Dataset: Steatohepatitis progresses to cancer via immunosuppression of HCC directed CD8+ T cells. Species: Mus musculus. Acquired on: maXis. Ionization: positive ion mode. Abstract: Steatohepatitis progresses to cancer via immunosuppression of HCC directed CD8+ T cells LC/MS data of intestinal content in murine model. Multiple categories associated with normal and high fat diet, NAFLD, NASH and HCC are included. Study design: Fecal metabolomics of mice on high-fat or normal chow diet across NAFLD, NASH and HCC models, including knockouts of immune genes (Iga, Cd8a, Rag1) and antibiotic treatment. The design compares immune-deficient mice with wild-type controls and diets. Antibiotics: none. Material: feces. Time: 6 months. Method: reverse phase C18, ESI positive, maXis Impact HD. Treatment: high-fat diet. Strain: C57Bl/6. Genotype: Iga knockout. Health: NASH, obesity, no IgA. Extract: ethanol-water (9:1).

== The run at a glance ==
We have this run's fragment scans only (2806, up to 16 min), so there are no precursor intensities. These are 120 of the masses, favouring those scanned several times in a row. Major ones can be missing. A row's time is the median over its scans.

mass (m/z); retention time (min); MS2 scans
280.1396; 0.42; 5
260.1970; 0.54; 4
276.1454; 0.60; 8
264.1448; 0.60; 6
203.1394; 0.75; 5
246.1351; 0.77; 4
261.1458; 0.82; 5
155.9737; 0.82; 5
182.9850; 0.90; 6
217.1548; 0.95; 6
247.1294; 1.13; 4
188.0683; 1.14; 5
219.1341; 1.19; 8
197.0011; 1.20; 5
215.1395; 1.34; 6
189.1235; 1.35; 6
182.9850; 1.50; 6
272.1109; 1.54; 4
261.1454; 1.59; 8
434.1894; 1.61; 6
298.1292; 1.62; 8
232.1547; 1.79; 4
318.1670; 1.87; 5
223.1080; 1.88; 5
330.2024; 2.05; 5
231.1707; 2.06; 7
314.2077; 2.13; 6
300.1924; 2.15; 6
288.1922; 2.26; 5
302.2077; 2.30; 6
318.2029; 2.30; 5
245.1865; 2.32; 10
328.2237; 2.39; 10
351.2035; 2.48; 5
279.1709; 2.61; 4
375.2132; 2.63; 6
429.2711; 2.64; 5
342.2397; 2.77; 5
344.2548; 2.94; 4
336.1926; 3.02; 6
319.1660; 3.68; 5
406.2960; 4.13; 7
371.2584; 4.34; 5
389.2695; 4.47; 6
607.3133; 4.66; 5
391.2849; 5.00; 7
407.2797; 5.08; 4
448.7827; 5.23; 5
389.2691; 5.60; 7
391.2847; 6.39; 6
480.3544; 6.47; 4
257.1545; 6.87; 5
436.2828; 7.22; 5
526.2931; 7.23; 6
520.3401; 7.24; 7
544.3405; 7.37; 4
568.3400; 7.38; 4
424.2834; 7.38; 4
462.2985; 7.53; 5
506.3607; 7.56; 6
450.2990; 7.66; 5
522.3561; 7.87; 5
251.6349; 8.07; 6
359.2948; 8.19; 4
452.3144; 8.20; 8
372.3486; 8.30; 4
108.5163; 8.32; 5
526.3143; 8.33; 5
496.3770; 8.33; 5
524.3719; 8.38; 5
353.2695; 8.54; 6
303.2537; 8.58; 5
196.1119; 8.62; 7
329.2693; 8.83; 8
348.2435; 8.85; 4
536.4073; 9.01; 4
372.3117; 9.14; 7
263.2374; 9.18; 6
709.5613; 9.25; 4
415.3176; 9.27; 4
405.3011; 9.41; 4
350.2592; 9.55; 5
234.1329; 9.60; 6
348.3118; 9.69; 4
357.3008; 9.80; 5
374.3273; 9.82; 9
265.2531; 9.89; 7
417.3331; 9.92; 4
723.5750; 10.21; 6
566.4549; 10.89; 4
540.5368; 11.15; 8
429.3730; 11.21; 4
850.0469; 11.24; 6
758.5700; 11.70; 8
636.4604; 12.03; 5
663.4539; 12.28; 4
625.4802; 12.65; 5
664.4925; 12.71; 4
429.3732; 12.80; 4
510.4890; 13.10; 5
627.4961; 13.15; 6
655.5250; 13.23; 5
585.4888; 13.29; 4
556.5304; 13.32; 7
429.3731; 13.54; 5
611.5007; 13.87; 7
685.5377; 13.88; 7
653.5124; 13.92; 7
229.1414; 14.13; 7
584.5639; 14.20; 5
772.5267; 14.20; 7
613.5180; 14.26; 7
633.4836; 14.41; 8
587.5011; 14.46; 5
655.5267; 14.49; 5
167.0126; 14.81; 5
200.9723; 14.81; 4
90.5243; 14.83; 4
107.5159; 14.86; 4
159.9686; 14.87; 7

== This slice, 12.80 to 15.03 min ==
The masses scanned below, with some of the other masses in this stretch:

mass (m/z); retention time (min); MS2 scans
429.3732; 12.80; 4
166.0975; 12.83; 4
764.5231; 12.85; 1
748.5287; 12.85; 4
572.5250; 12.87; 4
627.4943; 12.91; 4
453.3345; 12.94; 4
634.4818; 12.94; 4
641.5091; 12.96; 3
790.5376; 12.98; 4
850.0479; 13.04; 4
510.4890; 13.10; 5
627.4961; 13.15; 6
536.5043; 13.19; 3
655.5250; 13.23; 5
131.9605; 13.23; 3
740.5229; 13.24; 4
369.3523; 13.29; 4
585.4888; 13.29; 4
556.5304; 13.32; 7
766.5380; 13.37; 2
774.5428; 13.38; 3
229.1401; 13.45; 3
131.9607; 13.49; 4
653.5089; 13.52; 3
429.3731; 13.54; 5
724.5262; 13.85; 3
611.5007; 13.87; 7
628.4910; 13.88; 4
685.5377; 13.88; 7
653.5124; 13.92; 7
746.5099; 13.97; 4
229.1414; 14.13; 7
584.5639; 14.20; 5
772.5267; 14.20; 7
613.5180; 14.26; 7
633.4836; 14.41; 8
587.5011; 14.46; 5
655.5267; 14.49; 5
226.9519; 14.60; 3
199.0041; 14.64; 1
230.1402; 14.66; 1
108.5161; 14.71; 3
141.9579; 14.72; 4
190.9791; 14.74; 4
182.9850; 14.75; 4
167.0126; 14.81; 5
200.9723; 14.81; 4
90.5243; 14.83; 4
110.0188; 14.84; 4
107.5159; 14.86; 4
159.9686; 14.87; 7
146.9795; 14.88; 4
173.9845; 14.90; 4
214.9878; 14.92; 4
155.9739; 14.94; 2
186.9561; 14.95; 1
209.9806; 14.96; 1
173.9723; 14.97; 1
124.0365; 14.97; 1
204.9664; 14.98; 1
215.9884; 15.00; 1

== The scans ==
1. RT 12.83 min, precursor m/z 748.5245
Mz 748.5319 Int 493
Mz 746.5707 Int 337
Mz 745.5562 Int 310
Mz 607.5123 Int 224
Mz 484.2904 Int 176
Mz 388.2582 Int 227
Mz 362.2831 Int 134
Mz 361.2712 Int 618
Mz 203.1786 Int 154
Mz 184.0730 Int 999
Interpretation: Composition C43H75NO7P+; not identified further. Likely class: Glycerophospholipids.
Assigned peaks: 184.0730: C5H15NO4P+; 203.1786: C15H23+; 361.2712: C23H37O3+; 362.2831: C26H36N+; 388.2582: C20H39NO4P+; 748.5319: C43H75NO7P+ precursor

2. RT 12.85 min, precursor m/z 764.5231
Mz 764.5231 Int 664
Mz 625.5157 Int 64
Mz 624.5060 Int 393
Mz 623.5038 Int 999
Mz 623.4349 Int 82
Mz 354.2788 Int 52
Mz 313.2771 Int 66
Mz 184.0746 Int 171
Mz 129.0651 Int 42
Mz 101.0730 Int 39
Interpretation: Composition C43H75NO8P+; not identified further. Likely class: Glycerophospholipids.
Assigned peaks: 354.2788: C24H36NO+; 623.5038: C41H67O4+; 625.5157: C41H69O4+; 764.5231: C43H75NO8P+ precursor

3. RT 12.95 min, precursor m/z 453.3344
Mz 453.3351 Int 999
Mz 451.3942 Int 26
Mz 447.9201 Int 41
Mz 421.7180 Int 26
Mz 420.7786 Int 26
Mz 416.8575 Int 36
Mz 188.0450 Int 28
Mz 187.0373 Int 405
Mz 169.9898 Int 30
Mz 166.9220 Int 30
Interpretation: Tentative composition C30H45O3+. This scan alone may not settle the call.
Assigned peaks: 187.0373: C11H7O3+; 453.3351: C30H45O3+ precursor

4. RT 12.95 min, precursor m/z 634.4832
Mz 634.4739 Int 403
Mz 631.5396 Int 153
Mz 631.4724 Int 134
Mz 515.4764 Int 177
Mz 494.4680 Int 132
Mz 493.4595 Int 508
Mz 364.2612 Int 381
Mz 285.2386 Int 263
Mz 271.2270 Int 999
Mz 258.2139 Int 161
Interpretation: A weak lead: PE O-29:1, C34H68NO7P, [M+H]+.
Assigned peaks: 271.2270: C16H31O3+; 364.2612: C18H39NO4P+; 493.4595: C32H61O3+; 634.4739: C34H69NO7P+ precursor

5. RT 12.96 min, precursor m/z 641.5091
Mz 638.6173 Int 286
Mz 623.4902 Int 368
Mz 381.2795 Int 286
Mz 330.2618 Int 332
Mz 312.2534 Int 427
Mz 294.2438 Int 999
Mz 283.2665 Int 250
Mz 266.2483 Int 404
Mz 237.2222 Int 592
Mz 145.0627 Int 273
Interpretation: Composition C36H69N2O7+; not identified further.

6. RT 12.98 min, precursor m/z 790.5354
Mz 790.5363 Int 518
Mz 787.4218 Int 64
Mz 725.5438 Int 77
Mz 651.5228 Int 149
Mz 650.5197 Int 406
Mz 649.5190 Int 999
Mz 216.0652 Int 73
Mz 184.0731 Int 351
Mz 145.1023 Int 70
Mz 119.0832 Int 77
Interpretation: Tentative composition C45H77NO8P+. Likely class: Glycerophospholipids.
Assigned peaks: 184.0731: C5H15NO4P+; 216.0652: C12H10NO3+; 649.5190: C43H69O4+; 790.5363: C45H77NO8P+ precursor

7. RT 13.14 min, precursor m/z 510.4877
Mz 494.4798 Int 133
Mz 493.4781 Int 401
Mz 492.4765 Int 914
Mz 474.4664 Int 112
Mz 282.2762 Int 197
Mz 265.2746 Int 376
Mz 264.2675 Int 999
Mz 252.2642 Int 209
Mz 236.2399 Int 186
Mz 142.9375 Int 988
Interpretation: Cer 18:1;O2/14:0, C32H63NO3, [M+H]+; ceramide by its class-specific fragments. Double-bond positions are not determined.
Assigned peaks: 264.2675: C18H34N+; 474.4664: C32H60NO+ (2 H2O lost); 492.4765: C32H62NO2+ (H2O lost)

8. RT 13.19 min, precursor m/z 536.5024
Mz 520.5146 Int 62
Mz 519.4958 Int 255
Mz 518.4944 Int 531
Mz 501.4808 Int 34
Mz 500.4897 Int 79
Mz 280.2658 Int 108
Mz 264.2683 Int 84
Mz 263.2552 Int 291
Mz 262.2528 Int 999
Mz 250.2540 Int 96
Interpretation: Composition C34H66NO3+; not identified further. This scan alone may not settle the call.

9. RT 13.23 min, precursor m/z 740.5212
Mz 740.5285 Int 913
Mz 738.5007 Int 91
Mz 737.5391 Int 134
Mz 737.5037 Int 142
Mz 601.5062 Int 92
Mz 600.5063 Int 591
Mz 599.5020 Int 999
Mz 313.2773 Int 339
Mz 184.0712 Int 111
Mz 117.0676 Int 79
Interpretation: Precursor ion composition C41H75NO8P+; no structure assigned.
Assigned peaks: 599.5020: C39H67O4+; 600.5063: C39H68O4+•; 740.5285: C41H75NO8P+ precursor

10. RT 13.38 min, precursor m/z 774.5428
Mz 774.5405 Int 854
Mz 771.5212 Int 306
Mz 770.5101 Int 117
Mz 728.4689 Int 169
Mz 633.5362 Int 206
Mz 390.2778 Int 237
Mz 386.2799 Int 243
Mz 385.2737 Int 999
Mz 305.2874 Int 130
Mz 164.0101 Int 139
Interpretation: Composition C45H77NO7P+; not identified further. Likely class: Glycerophospholipids.
Assigned peaks: 164.0101: C4H7NO4P+; 385.2737: C25H37O3+; 390.2778: C27H36NO+; 633.5362: C40H74O3P+; 774.5405: C45H77NO7P+ precursor

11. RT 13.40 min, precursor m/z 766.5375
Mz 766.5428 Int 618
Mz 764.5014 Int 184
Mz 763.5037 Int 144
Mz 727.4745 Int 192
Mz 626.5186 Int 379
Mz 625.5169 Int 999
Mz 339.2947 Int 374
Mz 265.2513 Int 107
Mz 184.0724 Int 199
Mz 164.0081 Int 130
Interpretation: Formula only (level 4): ion C43H77NO8P+; adduct uncertain.
Assigned peaks: 184.0724: C5H15NO4P+; 265.2513: C18H33O+; 625.5169: C41H69O4+; 766.5428: C43H77NO8P+ precursor

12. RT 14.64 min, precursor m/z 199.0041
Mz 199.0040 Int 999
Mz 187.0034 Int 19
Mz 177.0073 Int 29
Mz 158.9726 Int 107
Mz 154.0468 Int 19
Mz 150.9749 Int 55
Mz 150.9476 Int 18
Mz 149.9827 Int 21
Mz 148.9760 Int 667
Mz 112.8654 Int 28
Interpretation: Likely inorganic or metal-containing ion.

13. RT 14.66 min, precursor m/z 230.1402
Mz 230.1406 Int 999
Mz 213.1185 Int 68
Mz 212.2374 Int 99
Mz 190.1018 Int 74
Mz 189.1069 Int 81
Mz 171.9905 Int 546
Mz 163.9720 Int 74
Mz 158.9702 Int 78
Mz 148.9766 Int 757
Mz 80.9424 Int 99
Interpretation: Tentative composition C12H16N5+. This ion alone may not settle the call.

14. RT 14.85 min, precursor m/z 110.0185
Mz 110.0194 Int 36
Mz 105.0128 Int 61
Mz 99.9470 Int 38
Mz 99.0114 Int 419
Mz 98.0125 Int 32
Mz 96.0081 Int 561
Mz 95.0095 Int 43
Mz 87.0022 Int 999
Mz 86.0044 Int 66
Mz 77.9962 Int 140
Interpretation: Likely inorganic or metal-containing ion.

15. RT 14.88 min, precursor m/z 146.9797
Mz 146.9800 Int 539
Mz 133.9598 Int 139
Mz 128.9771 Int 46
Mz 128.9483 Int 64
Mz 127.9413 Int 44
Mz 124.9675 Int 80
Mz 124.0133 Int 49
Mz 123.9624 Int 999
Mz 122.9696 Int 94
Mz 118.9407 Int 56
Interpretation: Likely inorganic or metal-containing ion.

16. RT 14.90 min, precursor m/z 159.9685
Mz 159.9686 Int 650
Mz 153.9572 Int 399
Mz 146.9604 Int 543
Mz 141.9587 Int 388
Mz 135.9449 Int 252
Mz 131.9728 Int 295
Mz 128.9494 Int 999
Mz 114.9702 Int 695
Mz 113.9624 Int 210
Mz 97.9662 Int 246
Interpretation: Likely inorganic or metal-containing ion.

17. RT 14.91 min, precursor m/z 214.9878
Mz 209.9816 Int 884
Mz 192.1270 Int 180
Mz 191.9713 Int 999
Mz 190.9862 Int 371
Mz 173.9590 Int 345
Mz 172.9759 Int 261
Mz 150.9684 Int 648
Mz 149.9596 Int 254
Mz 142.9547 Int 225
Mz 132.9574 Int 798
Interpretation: Likely inorganic or metal-containing ion.

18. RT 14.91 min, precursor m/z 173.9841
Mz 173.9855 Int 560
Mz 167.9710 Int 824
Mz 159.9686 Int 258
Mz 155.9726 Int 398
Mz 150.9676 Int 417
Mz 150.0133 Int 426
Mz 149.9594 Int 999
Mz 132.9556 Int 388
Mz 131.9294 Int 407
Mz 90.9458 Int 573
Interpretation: Likely inorganic or metal-containing ion.

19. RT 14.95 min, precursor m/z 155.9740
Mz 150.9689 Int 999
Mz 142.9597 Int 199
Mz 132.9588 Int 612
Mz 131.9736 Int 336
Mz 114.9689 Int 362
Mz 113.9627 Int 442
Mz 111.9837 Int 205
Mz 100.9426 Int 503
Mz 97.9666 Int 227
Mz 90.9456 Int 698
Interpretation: Likely inorganic or metal-containing ion.

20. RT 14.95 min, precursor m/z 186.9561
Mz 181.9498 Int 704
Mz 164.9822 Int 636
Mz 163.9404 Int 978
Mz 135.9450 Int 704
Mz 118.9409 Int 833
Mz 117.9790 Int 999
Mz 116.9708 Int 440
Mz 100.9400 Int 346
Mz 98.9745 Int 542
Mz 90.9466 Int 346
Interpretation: Likely inorganic or metal-containing ion.

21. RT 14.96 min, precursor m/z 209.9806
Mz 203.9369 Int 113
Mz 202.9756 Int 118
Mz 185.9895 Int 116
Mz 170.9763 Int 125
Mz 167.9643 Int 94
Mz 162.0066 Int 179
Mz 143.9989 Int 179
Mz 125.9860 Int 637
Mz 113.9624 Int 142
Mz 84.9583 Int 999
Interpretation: Likely inorganic or metal-containing ion.

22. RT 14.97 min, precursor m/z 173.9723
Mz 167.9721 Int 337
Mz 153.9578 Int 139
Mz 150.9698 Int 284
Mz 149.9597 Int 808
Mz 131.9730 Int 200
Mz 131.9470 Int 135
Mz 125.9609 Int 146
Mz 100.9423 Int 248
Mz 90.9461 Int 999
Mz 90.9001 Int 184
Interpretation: Likely inorganic or metal-containing ion.

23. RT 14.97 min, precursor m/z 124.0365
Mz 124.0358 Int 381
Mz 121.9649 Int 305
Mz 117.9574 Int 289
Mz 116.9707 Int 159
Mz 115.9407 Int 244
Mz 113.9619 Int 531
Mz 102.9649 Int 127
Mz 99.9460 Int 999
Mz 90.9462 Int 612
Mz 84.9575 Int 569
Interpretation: Likely inorganic or metal-containing ion.

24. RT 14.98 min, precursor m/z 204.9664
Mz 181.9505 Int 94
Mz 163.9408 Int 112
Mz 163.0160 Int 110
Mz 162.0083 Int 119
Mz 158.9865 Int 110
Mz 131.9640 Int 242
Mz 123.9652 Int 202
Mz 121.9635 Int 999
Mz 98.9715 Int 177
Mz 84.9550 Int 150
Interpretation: Likely inorganic or metal-containing ion.

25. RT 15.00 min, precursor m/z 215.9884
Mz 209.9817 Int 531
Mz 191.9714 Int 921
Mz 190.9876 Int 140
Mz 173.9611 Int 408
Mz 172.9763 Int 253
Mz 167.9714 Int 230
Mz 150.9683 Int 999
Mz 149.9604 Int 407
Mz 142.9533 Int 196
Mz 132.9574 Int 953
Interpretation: Likely inorganic or metal-containing ion.

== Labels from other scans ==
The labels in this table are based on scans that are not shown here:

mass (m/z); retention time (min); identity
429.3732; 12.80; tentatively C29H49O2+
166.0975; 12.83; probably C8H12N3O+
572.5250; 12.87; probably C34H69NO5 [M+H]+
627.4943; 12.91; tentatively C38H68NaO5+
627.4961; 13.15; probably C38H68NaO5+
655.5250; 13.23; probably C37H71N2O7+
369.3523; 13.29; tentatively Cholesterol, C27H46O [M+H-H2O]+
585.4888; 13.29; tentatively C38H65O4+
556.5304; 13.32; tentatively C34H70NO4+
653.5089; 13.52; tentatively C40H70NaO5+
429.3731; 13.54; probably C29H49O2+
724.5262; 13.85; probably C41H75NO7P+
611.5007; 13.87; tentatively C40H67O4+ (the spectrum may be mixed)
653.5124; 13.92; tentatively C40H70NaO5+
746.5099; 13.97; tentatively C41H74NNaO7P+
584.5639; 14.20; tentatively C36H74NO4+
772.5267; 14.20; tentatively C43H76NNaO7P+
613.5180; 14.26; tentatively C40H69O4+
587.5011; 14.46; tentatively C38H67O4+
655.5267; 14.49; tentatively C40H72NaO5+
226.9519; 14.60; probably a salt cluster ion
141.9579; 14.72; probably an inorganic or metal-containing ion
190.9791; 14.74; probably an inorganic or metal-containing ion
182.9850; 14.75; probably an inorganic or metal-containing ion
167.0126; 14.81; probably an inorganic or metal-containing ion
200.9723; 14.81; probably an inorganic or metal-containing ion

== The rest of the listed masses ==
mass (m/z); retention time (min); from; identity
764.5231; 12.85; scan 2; C43H75NO8P+
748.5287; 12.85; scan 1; C43H75NO7P+
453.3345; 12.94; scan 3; tentatively C30H45O3+
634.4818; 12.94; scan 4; tentatively PE O-29:1, C34H68NO7P [M+H]+
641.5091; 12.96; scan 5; probably C36H69N2O7+
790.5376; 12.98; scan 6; tentatively C45H77NO8P+
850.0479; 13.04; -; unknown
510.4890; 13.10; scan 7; Cer 18:1;O2/14:0, C32H63NO3 [M+H]+
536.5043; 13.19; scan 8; probably C34H66NO3+
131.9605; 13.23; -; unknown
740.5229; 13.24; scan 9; C41H75NO8P+
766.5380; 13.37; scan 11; C43H77NO8P+
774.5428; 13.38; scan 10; C45H77NO7P+
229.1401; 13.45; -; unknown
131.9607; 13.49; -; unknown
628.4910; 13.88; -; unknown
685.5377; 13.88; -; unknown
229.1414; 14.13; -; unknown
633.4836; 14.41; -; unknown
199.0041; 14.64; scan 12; probably an inorganic or metal-containing ion
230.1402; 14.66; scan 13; tentatively C12H16N5+
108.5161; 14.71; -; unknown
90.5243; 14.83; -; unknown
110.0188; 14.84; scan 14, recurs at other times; probably an inorganic or metal-containing ion (perhaps background, or a peak's tail)
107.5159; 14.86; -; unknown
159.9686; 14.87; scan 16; probably an inorganic or metal-containing ion
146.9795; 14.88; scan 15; probably an inorganic or metal-containing ion
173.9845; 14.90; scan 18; probably an inorganic or metal-containing ion
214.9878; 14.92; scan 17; probably an inorganic or metal-containing ion
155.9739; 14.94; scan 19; probably an inorganic or metal-containing ion
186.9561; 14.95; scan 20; probably an inorganic or metal-containing ion
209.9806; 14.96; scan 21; probably an inorganic or metal-containing ion
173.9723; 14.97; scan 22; probably an inorganic or metal-containing ion
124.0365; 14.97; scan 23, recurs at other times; probably an inorganic or metal-containing ion (perhaps background, or a peak's tail)
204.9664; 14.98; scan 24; probably an inorganic or metal-containing ion
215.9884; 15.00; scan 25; probably an inorganic or metal-containing ion